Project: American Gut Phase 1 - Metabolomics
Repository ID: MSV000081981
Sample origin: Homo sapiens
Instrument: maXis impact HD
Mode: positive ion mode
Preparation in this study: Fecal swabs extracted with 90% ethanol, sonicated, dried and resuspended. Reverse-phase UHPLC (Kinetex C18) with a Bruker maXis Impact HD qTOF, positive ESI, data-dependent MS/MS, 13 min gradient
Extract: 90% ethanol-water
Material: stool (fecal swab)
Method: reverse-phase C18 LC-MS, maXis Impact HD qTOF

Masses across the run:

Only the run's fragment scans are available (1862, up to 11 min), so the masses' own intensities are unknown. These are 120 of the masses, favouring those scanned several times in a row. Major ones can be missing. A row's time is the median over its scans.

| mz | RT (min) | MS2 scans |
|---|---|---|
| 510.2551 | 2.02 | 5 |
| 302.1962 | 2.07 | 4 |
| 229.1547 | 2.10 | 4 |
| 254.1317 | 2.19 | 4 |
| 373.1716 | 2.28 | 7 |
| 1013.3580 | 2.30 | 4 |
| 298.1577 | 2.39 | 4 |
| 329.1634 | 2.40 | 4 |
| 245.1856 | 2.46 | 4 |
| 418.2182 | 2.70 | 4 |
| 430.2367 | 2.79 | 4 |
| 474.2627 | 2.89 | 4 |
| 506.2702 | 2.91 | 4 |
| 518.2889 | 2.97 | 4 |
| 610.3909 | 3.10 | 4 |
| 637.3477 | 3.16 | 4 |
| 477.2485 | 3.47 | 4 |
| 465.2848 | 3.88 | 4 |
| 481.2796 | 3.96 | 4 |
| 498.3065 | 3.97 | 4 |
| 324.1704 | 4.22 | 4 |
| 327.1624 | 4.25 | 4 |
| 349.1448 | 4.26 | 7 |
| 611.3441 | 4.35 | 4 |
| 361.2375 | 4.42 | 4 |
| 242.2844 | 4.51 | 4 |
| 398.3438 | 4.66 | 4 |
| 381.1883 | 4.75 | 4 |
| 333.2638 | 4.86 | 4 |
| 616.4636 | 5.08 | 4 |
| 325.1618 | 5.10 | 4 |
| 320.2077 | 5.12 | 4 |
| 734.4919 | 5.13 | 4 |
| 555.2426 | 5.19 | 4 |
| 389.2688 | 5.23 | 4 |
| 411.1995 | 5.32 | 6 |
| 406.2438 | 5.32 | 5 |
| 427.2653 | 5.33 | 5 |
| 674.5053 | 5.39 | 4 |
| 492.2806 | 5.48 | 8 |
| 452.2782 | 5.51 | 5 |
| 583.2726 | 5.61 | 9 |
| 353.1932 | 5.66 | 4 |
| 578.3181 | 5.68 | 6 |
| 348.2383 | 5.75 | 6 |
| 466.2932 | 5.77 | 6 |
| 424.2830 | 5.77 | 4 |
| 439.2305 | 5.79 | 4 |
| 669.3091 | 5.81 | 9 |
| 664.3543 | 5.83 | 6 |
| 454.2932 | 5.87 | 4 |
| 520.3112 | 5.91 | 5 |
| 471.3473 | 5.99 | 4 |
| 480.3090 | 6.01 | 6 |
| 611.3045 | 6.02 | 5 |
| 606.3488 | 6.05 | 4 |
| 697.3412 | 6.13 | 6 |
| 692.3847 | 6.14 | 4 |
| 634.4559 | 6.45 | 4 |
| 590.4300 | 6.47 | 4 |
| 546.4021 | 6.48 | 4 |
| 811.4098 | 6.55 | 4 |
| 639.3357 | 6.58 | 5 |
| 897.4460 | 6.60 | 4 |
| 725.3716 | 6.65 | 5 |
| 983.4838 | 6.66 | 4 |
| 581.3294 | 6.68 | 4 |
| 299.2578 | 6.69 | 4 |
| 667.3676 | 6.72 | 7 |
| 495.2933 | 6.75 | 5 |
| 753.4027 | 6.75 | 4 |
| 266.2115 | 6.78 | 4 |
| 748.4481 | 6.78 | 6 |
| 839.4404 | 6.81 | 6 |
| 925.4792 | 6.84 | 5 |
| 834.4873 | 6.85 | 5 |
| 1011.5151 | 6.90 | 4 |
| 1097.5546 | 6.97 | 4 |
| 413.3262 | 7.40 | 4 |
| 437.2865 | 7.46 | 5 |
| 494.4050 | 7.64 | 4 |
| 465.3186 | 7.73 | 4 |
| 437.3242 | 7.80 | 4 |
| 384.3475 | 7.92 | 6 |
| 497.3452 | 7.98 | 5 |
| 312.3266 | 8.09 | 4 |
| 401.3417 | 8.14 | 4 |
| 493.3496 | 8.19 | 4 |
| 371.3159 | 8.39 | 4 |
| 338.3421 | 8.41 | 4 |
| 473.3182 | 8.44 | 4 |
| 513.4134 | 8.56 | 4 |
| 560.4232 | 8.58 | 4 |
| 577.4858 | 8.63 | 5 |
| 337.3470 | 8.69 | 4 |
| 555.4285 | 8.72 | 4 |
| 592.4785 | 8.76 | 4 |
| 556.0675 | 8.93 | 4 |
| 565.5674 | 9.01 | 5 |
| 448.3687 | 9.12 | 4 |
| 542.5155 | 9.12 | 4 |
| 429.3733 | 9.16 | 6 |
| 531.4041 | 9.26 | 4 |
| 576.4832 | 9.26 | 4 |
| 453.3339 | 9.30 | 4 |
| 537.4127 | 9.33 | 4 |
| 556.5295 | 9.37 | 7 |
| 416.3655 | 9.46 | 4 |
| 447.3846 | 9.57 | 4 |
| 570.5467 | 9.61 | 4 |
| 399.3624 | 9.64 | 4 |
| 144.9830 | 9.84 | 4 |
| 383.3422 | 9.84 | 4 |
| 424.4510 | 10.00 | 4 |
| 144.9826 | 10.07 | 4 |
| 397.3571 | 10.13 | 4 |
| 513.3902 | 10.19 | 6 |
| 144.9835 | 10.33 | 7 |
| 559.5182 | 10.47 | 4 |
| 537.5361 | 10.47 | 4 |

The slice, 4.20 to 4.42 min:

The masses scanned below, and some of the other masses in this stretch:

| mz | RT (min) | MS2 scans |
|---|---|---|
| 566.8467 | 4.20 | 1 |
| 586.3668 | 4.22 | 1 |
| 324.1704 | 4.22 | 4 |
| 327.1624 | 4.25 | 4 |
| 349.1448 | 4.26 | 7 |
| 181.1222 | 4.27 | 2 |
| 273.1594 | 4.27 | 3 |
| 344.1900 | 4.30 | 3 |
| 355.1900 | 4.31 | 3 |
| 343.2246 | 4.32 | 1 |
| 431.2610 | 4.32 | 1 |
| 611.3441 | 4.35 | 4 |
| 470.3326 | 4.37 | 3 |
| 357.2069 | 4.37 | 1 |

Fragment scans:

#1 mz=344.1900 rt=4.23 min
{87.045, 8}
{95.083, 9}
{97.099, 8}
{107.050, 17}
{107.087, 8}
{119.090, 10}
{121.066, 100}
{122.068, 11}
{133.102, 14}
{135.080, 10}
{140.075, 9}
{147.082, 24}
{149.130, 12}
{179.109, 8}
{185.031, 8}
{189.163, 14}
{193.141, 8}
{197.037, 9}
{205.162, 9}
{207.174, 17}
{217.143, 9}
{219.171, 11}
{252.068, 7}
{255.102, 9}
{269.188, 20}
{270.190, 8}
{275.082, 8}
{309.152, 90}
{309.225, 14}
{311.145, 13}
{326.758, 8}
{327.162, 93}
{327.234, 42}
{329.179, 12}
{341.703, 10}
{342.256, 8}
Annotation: Tentative composition C17H30NO4S+. This spectrum alone may not be enough to confirm it.

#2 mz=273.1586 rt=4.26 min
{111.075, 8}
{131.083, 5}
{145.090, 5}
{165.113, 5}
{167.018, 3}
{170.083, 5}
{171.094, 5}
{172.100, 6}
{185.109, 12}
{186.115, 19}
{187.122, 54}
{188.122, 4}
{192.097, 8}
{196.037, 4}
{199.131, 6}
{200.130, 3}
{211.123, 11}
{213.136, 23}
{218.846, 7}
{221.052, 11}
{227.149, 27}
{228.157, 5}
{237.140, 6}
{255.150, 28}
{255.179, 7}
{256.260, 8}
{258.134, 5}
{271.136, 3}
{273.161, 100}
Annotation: Tentative composition C16H21N2O2+.

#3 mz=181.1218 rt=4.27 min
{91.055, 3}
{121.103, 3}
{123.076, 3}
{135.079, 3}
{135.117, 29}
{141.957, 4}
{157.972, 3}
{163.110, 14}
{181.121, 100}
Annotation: C11H17O2+; most likely C11H16O2 as [M+H]+. No structure assigned. (p = 0.93). Likely class: Benzofurans. This scan alone may not settle the call.
Fragment ions: 181.121 = C11H17O2+ precursor; 135.117 = C10H15+ loss of CH2O2; 135.079 = C9H11O+ loss of C2H6O

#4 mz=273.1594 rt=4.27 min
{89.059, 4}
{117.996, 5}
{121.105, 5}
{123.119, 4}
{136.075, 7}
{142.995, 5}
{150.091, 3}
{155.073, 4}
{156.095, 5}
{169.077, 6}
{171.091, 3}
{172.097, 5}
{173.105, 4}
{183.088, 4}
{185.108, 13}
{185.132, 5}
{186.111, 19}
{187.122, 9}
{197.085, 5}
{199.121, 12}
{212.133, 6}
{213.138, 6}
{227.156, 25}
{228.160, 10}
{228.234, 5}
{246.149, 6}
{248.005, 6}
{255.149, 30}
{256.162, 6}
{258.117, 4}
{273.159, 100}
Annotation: C16H21N2O2+; most likely C16H20N2O2 as [M+H]+. No structure assigned.

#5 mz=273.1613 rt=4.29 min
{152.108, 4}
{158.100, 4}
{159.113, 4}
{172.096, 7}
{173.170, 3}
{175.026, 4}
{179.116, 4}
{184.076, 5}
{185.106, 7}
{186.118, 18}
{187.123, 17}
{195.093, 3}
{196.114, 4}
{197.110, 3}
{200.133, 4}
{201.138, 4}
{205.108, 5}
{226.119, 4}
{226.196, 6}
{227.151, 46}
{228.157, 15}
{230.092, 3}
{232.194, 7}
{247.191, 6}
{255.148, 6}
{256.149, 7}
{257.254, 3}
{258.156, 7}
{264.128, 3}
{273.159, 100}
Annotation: Tentative composition C16H21N2O2+. This scan alone may not settle the call.

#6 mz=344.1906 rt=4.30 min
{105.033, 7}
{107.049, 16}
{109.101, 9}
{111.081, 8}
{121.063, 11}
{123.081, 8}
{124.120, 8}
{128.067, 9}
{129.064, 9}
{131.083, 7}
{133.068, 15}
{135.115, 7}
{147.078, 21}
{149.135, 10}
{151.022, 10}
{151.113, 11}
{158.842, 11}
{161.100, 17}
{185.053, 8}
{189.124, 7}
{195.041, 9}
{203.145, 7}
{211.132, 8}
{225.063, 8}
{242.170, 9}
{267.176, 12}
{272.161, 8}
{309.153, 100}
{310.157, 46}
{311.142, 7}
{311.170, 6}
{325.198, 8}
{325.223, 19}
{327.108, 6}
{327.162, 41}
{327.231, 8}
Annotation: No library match. Formula: undetermined. Mass differences fit NH3 to 327.162, H2O + NH3 to 309.153. Fragments with one fitting formula: 123.081 C8H11O+, 111.081 C7H11O+, 109.101 C8H13+, 107.049 C7H7O+.

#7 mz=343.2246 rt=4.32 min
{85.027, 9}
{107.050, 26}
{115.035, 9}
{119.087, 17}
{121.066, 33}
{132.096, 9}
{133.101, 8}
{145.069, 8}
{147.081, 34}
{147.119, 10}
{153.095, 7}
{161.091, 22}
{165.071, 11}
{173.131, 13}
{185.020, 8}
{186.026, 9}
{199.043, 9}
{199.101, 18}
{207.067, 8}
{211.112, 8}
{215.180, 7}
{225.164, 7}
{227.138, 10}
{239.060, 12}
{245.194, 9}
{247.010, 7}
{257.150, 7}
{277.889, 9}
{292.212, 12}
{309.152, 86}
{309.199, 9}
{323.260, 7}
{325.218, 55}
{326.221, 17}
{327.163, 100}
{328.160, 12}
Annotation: Tentative composition C22H31O3+. This scan alone may not settle the call. Some main peaks are unassigned, so the spectrum may be mixed.

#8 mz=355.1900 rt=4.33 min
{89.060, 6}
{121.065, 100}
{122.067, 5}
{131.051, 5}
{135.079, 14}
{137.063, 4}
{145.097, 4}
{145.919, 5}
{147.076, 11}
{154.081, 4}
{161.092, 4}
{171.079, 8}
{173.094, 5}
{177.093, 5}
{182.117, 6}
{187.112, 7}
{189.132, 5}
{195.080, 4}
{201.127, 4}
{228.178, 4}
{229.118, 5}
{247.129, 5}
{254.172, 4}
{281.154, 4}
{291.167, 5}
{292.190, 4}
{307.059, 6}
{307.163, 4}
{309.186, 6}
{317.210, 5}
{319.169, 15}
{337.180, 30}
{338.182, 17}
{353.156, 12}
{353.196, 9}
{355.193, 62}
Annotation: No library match. Tentative formulas, best first: C14H31N2O6S+ 0.10. Mass differences fit H2O to 337.180, 2 H2O to 319.169. Fragments with one fitting formula: 147.076 C5H11N2O3+, 89.060 C4H9O2+.

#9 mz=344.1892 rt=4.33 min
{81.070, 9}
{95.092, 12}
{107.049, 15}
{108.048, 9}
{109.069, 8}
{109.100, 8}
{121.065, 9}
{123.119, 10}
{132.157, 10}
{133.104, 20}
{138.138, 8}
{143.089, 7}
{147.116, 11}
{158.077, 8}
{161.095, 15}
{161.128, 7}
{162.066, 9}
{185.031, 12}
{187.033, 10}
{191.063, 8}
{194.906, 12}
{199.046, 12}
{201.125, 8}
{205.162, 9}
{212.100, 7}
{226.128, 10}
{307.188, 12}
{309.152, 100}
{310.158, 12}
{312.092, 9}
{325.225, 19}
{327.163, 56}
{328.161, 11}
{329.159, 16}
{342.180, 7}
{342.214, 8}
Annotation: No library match. Tentative formulas, best first: C17H30NO4S+ 0.38. Mass differences fit NH3 to 327.163, H2O + NH3 to 309.152. Fragments with one fitting formula: 147.116 C11H15+, 121.065 C8H9O+, 109.100 C8H13+, 107.049 C7H7O+, 81.070 C6H9+.

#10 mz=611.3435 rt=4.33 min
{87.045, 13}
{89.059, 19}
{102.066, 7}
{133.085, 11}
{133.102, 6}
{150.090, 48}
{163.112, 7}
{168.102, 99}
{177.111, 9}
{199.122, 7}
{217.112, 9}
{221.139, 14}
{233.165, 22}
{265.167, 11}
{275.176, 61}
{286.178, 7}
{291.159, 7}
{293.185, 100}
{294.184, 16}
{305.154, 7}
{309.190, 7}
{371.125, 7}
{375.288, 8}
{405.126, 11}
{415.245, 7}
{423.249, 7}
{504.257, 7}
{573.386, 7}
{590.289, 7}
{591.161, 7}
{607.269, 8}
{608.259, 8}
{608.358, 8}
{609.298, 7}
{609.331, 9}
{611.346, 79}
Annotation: C33H47N4O7+; most likely C33H46N4O7 as [M+H]+. No structure assigned. (p = 0.78). Likely class: Tetrapyrroles and derivatives. This scan alone may not settle the call.
Fragment ions: 611.346 = C33H47N4O7+ precursor; 423.249 = C22H35N2O6+; 375.288 = C24H39O3+; 371.125 = C19H19N2O6+; 305.154 = C21H21O2+; 294.184 = C20H24NO+; 293.185 = C16H25N2O3+; 275.176 = C16H23N2O2+; 265.167 = C15H23NO3+•; 233.165 = C14H21N2O+; 199.122 = C13H15N2+; 168.102 = C9H14NO2+; 163.112 = C11H15O+; 150.090 = C7H10N4+•; 102.066 = C3H8N3O+

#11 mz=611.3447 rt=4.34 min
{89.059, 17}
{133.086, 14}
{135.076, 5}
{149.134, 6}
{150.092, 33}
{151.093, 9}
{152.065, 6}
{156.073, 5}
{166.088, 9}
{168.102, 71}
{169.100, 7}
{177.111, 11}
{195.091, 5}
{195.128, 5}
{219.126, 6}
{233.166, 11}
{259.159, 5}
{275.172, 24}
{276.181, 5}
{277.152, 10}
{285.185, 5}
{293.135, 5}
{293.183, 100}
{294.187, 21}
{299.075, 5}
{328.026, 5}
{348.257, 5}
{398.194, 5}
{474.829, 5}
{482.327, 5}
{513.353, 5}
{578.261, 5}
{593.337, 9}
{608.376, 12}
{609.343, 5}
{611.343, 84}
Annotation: C33H47N4O7+; most likely C33H46N4O7 as [M+H]+. No structure assigned. (p = 0.77). Likely class: Tetrapyrroles and derivatives. This scan alone may not settle the call.
Fragment ions: 611.343 = C33H47N4O7+ precursor; 482.327 = C30H44NO4+; 398.194 = C23H28NO5+; 293.135 = C11H21N2O7+; 285.185 = C19H25O2+; 277.152 = C15H21N2O3+; 276.181 = C13H26NO5+; 195.091 = C13H11N2+; 168.102 = C9H14NO2+; 150.092 = C9H12NO+; 135.076 = C4H11N2O3+

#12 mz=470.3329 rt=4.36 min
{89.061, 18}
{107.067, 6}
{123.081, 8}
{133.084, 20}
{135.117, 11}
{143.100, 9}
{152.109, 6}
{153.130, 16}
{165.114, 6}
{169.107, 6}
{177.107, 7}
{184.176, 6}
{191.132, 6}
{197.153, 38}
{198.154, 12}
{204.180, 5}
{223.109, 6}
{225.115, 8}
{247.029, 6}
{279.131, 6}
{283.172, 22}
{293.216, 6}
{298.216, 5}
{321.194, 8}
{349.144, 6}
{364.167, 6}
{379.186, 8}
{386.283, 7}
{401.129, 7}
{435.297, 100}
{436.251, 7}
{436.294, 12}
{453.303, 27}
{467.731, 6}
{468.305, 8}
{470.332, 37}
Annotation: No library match. Formula: undetermined. Mass differences fit H2O + NH3 to 435.297. Fragments with one fitting formula: 135.117 C10H15+, 123.081 C8H11O+.

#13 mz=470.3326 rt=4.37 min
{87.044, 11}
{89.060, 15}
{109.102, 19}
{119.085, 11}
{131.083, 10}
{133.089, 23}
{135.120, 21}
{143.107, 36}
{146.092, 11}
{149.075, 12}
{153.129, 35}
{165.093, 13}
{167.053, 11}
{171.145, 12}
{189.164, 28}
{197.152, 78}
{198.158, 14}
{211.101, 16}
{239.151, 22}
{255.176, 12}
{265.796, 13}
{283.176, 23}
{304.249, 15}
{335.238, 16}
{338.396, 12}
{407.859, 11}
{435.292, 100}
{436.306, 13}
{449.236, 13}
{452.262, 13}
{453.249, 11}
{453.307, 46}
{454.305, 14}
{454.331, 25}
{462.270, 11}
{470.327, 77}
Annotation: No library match. Tentative formulas, best first: C22H48NO9+ 0.44. Fragments with one fitting formula: 119.085 C9H11+, 109.102 C8H13+, 89.060 C4H9O2+, 87.044 C4H7O2+.

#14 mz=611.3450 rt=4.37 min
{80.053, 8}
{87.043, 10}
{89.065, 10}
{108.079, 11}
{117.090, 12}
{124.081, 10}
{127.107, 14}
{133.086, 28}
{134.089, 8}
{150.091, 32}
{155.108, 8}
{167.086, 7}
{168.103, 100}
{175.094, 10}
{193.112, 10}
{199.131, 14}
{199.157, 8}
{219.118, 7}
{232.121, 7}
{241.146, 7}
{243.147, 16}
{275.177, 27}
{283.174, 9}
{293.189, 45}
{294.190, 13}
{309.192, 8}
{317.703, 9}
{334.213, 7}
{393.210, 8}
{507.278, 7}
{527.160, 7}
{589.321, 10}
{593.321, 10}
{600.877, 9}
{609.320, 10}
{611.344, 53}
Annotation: Tentative composition C33H47N4O7+. This scan alone may not settle the call. (p = 0.73).
Fragment ions: 611.344 = C33H47N4O7+ precursor; 507.278 = C25H39N4O7+; 393.210 = C19H29N4O5+; 334.213 = C18H28N3O3+; 293.189 = C21H25O+; 275.177 = C21H23+; 167.086 = C13H11+; 150.091 = C9H12NO+; 117.090 = C6H13O2+; 87.043 = C4H7O2+

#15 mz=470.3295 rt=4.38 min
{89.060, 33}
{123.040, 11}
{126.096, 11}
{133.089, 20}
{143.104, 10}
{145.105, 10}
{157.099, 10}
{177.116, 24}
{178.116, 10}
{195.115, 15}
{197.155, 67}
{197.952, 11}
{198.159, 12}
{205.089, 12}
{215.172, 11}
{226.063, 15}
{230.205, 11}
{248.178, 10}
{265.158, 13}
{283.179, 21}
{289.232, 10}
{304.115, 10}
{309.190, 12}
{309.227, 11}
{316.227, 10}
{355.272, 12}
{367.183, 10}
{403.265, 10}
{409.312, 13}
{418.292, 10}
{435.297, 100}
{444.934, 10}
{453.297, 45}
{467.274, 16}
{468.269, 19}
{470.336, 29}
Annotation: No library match. Formula: undetermined. Fragments with one fitting formula: 89.060 C4H9O2+.

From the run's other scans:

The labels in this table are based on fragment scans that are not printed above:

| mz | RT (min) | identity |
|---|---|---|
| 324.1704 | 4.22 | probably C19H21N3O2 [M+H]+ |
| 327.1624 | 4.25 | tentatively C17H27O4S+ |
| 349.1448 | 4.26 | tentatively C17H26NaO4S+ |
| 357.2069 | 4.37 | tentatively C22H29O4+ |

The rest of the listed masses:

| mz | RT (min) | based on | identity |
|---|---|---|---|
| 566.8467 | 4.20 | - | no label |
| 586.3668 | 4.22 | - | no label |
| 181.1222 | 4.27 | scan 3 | probably C11H16O2 [M+H]+ |
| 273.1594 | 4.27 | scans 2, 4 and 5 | probably C16H20N2O2 [M+H]+ |
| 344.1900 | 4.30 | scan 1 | tentatively C17H30NO4S+ |
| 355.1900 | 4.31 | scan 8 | no label |
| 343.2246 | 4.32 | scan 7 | tentatively C22H31O3+ (the spectrum may be mixed) |
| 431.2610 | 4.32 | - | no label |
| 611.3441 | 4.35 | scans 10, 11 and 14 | probably C33H46N4O7 [M+H]+ |
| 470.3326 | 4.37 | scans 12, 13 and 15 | no label |